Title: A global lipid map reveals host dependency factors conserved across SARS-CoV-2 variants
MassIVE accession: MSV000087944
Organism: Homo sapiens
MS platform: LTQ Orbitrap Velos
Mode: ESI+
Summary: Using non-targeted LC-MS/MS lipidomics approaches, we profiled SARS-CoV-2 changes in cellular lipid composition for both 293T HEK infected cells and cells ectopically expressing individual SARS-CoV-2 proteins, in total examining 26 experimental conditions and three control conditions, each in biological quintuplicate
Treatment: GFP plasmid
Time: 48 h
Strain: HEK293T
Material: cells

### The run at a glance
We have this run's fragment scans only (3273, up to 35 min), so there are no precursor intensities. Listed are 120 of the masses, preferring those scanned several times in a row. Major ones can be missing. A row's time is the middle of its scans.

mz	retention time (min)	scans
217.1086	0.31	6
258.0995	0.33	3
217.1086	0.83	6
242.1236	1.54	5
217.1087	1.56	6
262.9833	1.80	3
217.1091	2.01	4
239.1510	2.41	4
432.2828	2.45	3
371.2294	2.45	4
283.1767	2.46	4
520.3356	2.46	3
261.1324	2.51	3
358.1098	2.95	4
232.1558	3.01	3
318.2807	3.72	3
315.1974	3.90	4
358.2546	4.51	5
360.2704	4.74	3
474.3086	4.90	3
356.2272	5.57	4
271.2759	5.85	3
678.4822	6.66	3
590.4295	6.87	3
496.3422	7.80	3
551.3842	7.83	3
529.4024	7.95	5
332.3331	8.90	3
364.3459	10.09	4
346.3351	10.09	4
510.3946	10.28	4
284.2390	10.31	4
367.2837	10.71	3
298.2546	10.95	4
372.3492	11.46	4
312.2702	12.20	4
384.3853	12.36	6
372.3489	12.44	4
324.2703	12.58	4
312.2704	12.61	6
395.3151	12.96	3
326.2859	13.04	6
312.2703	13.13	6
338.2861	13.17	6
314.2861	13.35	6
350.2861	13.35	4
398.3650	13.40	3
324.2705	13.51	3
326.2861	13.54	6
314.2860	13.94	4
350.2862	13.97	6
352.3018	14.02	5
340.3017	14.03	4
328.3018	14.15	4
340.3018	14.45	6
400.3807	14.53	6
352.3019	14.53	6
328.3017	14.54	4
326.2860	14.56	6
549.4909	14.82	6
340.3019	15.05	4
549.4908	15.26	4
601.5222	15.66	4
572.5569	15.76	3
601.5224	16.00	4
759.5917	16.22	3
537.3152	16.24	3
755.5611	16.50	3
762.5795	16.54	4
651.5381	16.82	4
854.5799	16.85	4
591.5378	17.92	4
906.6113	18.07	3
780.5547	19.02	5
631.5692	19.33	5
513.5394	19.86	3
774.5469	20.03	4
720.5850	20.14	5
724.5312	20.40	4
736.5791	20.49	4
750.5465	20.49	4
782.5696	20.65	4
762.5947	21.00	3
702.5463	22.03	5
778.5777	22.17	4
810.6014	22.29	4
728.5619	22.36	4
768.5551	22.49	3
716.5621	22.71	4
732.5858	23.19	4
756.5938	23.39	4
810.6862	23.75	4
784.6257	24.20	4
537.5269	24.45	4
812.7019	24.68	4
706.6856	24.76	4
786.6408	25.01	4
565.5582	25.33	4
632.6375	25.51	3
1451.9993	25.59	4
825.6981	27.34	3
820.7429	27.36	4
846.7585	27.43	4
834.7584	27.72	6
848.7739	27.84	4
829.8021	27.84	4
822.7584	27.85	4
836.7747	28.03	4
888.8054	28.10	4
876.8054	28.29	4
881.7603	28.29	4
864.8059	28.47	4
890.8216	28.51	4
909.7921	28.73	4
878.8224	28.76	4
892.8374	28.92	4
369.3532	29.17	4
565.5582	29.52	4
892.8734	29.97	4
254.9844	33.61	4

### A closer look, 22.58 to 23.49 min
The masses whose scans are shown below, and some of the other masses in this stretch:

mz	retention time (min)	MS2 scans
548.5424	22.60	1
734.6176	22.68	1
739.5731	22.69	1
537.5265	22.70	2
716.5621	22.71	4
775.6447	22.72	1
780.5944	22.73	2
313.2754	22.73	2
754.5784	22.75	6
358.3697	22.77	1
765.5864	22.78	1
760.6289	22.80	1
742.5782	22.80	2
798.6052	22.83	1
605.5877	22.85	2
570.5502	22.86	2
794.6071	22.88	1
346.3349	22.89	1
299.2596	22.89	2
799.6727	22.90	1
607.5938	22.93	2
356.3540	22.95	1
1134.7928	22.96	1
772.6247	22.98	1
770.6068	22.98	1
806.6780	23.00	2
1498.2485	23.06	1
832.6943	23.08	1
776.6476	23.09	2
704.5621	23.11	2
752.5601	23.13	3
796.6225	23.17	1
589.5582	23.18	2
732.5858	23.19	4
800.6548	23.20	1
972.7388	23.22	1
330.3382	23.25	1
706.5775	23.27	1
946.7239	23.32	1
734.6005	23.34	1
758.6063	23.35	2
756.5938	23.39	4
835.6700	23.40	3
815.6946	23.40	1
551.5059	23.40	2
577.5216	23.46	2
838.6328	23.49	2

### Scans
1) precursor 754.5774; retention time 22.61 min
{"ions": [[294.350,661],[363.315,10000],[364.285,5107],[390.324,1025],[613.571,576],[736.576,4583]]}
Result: Tentatively the lipid PE O-38:4 (C43H80NO7P, [M+H]+).

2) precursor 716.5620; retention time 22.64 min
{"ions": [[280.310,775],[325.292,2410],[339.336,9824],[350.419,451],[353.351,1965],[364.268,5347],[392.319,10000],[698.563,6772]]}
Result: Tentative composition C40H79NO7P+. Some main peaks are unassigned, so the spectrum may be mixed.

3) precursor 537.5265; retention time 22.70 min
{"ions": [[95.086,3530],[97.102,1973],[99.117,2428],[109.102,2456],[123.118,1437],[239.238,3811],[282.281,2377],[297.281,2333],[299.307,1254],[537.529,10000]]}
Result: Formula candidates: C35H69O3+, score 0.80. If right, neutral C35H68O3, [M+H]+. If C35H69O3+: peaks explained: 239.238 C16H31O+, 95.086 C7H11+. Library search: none.

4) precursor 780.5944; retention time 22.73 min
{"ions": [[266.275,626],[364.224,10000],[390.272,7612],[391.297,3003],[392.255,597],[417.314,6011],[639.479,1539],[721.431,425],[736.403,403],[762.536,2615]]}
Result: Tentative composition C45H83NO7P+.

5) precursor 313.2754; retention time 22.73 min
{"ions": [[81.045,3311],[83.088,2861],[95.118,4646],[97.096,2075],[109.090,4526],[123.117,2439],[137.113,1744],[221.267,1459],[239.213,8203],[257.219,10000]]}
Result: Ion formula C19H37O3+; adduct and structure open. This scan alone may not settle the call. Some main peaks are unassigned, so the spectrum may be mixed.

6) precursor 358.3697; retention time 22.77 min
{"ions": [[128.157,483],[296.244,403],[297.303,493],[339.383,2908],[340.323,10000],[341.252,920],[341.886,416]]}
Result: Ion formula C22H48NO2+; adduct and structure open. Some main peaks are unassigned, so the spectrum may be mixed.

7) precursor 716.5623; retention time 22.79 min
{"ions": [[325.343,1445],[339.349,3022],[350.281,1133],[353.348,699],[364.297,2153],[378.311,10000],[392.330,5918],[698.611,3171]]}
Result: Tentative composition C40H79NO7P+. This scan alone may not settle the call.

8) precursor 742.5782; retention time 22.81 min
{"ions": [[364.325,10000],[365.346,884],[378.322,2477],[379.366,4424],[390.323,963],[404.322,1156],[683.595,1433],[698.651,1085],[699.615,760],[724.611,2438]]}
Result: Ion formula C42H81NO7P+; adduct and structure open.

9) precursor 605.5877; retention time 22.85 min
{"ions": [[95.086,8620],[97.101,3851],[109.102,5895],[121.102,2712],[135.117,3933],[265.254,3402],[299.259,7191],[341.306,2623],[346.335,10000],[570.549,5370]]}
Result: By mass alone: 121.102 C9H13+, 109.102 C8H13+, 97.101 C7H13+, 95.086 C7H11+. No confident formula. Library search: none.

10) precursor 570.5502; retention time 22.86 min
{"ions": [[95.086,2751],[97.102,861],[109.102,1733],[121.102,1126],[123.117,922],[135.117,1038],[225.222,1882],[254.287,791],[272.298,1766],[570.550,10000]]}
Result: Tentative composition C35H72NO4+. This scan alone may not settle the call.

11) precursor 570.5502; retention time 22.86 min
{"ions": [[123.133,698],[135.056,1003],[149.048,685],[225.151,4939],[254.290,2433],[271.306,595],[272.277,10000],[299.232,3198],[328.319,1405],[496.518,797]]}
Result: Tentative composition C35H72NO4+. This scan alone may not settle the call. Some main peaks are unassigned, so the spectrum may be mixed.

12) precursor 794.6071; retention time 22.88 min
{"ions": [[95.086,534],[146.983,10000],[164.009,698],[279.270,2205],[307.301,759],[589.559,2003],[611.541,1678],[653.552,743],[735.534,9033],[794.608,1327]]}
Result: Precursor loses C3H9N to 735.534. Fragments: 735.534 C41H77NaO7P+, 611.541 C39H72NaO3+, 589.559 C39H73O3+, 307.301 C21H39O+, 279.270 C19H35O+, 146.983 C2H5NaO4P+. Tentatively the lipid PC O-36:2 (C44H86NO7P, [M+Na]+).

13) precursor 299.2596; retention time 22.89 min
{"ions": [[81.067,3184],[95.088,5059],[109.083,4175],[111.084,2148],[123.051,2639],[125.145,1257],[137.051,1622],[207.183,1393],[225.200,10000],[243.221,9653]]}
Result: Tentative composition C18H35O3+. This scan alone may not settle the call. Some main peaks are unassigned, so the spectrum may be mixed.

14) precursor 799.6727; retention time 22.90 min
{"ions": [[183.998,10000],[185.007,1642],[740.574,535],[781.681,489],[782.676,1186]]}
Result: Tentative composition C46H92N2O6P+. This scan alone may not settle the call. Some main peaks are unassigned, so the spectrum may be mixed.

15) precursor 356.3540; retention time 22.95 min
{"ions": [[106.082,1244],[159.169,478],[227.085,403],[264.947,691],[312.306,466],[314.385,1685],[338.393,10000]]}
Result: Ion formula C22H46NO2+; adduct and structure open. This scan alone may not settle the call. Some main peaks are unassigned, so the spectrum may be mixed.

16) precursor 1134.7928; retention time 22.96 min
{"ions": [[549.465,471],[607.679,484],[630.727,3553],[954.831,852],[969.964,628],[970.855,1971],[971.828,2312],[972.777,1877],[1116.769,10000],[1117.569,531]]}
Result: Tentative composition C60H112NO18+.

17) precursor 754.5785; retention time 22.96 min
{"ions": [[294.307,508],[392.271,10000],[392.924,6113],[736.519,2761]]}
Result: Tentative composition C43H81NO7P+.

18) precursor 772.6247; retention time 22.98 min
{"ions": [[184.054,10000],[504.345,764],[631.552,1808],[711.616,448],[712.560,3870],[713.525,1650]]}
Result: Ion C44H87NO7P+, likely [M+H]+ of C44H86NO7P; structure open. Likely class: Glycerophospholipids. This scan alone may not settle the call.

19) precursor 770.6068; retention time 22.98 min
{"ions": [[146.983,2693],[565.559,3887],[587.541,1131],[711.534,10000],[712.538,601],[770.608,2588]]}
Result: Precursor loses C3H9N to 711.534. Fragment formulas: 711.534 C39H77NaO7P+, 565.559 C37H73O3+. Ion C42H86NNaO7P+, likely [M+Na]+ of C42H86NO7P; structure open. Likely class: Glycerophospholipids.

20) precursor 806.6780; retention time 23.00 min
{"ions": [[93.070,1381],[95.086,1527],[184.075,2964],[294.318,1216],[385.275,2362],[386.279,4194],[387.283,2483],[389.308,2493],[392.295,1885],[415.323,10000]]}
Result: By mass alone: 95.086 C7H11+, 93.070 C7H9+. No confident formula. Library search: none.

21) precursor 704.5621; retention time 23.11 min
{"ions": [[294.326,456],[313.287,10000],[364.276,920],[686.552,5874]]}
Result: Precursor loses H2O to 686.552. Tentative composition C39H79NO7P+. This scan alone may not settle the call.

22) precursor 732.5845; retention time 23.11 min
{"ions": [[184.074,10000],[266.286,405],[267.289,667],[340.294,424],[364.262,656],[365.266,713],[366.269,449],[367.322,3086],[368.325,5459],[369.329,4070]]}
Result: Tentative composition C41H81NO7P+. What was isolated is the M+2 isotope of that ion.

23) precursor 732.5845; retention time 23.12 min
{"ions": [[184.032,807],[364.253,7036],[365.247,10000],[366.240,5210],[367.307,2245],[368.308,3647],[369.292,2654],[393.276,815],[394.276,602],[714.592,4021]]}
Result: Tentative composition C41H81NO7P+. What was isolated is the M+2 isotope of that ion.

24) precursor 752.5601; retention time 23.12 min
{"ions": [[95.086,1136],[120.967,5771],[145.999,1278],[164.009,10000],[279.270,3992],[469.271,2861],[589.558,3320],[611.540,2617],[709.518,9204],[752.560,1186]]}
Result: Precursor loses C2H8NO4P to 611.540. Tentative composition C41H80NNaO7P+. Likely class: Glycerophospholipids. This scan alone may not settle the call.

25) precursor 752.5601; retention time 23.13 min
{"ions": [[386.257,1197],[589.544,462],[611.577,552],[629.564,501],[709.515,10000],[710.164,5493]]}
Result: Tentative composition C41H80NNaO7P+. This scan alone may not settle the call.

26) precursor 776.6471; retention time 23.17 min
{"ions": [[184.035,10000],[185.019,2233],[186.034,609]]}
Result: Tentative composition C44H89NO7P+. What was isolated is the M+2 isotope of that ion.

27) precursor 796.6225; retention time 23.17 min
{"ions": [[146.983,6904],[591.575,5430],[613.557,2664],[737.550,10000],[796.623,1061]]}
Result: Precursor loses C3H9N to 737.550. Fragment formulas: 737.550 C41H79NaO7P+, 591.575 C39H75O3+, 146.983 C2H5NaO4P+. Tentative composition C44H88NNaO7P+. Likely class: Glycerophospholipids.

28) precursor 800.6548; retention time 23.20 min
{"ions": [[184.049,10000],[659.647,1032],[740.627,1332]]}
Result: Tentative composition C46H91NO7P+. This scan alone may not settle the call.

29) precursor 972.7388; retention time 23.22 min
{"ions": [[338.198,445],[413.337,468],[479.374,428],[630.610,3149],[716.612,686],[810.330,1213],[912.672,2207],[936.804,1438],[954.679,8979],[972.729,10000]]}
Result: Tentative composition C54H102NO13+. This scan alone may not settle the call.

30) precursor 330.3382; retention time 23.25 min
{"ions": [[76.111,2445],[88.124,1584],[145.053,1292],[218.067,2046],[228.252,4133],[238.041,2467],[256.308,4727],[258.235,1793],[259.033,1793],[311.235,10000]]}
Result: Tentative composition C20H44NO2+. Some main peaks are unassigned, so the spectrum may be mixed.

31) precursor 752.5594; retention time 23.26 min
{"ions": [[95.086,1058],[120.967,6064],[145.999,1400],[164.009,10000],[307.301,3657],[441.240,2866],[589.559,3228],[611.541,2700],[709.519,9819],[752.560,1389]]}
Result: Precursor loses C2H8NO4P to 611.541. Ion C41H80NNaO7P+, likely [M+Na]+ of C41H80NO7P; structure open. This scan alone may not settle the call.

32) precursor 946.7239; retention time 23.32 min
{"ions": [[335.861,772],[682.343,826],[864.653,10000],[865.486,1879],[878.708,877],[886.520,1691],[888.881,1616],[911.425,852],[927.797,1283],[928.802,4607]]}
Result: Tentative composition C52H100NO13+. This scan alone may not settle the call.

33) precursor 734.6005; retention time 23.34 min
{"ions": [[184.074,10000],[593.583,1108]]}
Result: Precursor loses C2H8NO4P to 593.583. Tentative composition C41H83NO7P+. What was isolated is the M+2 isotope of that ion.

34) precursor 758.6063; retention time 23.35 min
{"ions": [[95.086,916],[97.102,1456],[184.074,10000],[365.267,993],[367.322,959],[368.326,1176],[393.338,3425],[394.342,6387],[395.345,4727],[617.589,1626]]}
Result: Precursor loses C2H8NO4P to 617.589. Assigned product ions: 617.589 C41H77O3+, 393.338 C25H45O3+, 184.074 C5H15NO4P+. Tentative composition C43H85NO7P+. Likely class: Glycerophospholipids.

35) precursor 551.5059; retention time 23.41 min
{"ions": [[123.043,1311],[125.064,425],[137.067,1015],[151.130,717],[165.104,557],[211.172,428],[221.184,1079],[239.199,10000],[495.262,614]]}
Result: Ion formula C35H67O4+; adduct and structure open. This scan alone may not settle the call.

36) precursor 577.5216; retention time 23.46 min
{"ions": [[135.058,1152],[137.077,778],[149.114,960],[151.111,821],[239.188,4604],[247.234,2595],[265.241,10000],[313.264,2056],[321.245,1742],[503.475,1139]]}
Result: Ion formula C37H69O4+; adduct and structure open. This scan alone may not settle the call. Some main peaks are unassigned, so the spectrum may be mixed.

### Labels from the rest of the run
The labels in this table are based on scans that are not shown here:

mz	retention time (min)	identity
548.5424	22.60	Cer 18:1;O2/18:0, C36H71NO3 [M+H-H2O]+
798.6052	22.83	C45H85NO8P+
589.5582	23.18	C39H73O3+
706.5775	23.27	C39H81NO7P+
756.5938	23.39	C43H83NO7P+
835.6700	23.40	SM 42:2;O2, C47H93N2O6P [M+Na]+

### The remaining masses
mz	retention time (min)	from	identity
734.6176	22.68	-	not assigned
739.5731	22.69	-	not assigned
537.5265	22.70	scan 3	not assigned
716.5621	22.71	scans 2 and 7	tentatively C40H79NO7P+ (the spectrum may be mixed)
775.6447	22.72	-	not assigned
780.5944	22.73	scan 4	tentatively C45H83NO7P+
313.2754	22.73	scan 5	probably C19H37O3+ (the spectrum may be mixed)
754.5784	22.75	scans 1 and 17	tentatively PE O-38:4, C43H80NO7P [M+H]+
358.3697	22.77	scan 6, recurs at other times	probably C22H48NO2+ (the spectrum may be mixed) (perhaps background, or a peak's tail)
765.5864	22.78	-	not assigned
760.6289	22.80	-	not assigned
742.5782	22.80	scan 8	probably C42H81NO7P+
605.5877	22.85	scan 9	not assigned
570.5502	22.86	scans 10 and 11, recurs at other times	tentatively C35H72NO4+ (perhaps background, or a peak's tail)
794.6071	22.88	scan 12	tentatively PC O-36:2, C44H86NO7P [M+Na]+
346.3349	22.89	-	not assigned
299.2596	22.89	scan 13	tentatively C18H35O3+ (the spectrum may be mixed)
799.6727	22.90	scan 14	tentatively C46H92N2O6P+ (the spectrum may be mixed)
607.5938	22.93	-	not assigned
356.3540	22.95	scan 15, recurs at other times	probably C22H46NO2+ (the spectrum may be mixed) (perhaps background, or a peak's tail)
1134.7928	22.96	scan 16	tentatively C60H112NO18+
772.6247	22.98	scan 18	probably C44H86NO7P [M+H]+
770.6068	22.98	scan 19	probably C42H86NO7P [M+Na]+
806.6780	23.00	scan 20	not assigned
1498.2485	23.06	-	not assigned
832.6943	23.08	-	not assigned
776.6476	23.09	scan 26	perhaps an isotope peak of C44H89NO7P+
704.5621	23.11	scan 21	tentatively C39H79NO7P+
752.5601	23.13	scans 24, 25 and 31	probably C41H80NO7P [M+Na]+
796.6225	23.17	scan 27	tentatively C44H88NNaO7P+
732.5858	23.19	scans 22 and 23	perhaps an isotope peak of C41H81NO7P+
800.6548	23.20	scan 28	tentatively C46H91NO7P+
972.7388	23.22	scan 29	tentatively C54H102NO13+
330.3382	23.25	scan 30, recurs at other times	tentatively C20H44NO2+ (the spectrum may be mixed) (perhaps background, or a peak's tail)
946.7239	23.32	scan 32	tentatively C52H100NO13+
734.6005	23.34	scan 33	perhaps an isotope peak of C41H83NO7P+
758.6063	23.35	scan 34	tentatively C43H85NO7P+
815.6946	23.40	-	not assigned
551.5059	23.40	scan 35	probably C35H67O4+
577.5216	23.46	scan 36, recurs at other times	probably C37H69O4+ (the spectrum may be mixed) (perhaps background, or a peak's tail)
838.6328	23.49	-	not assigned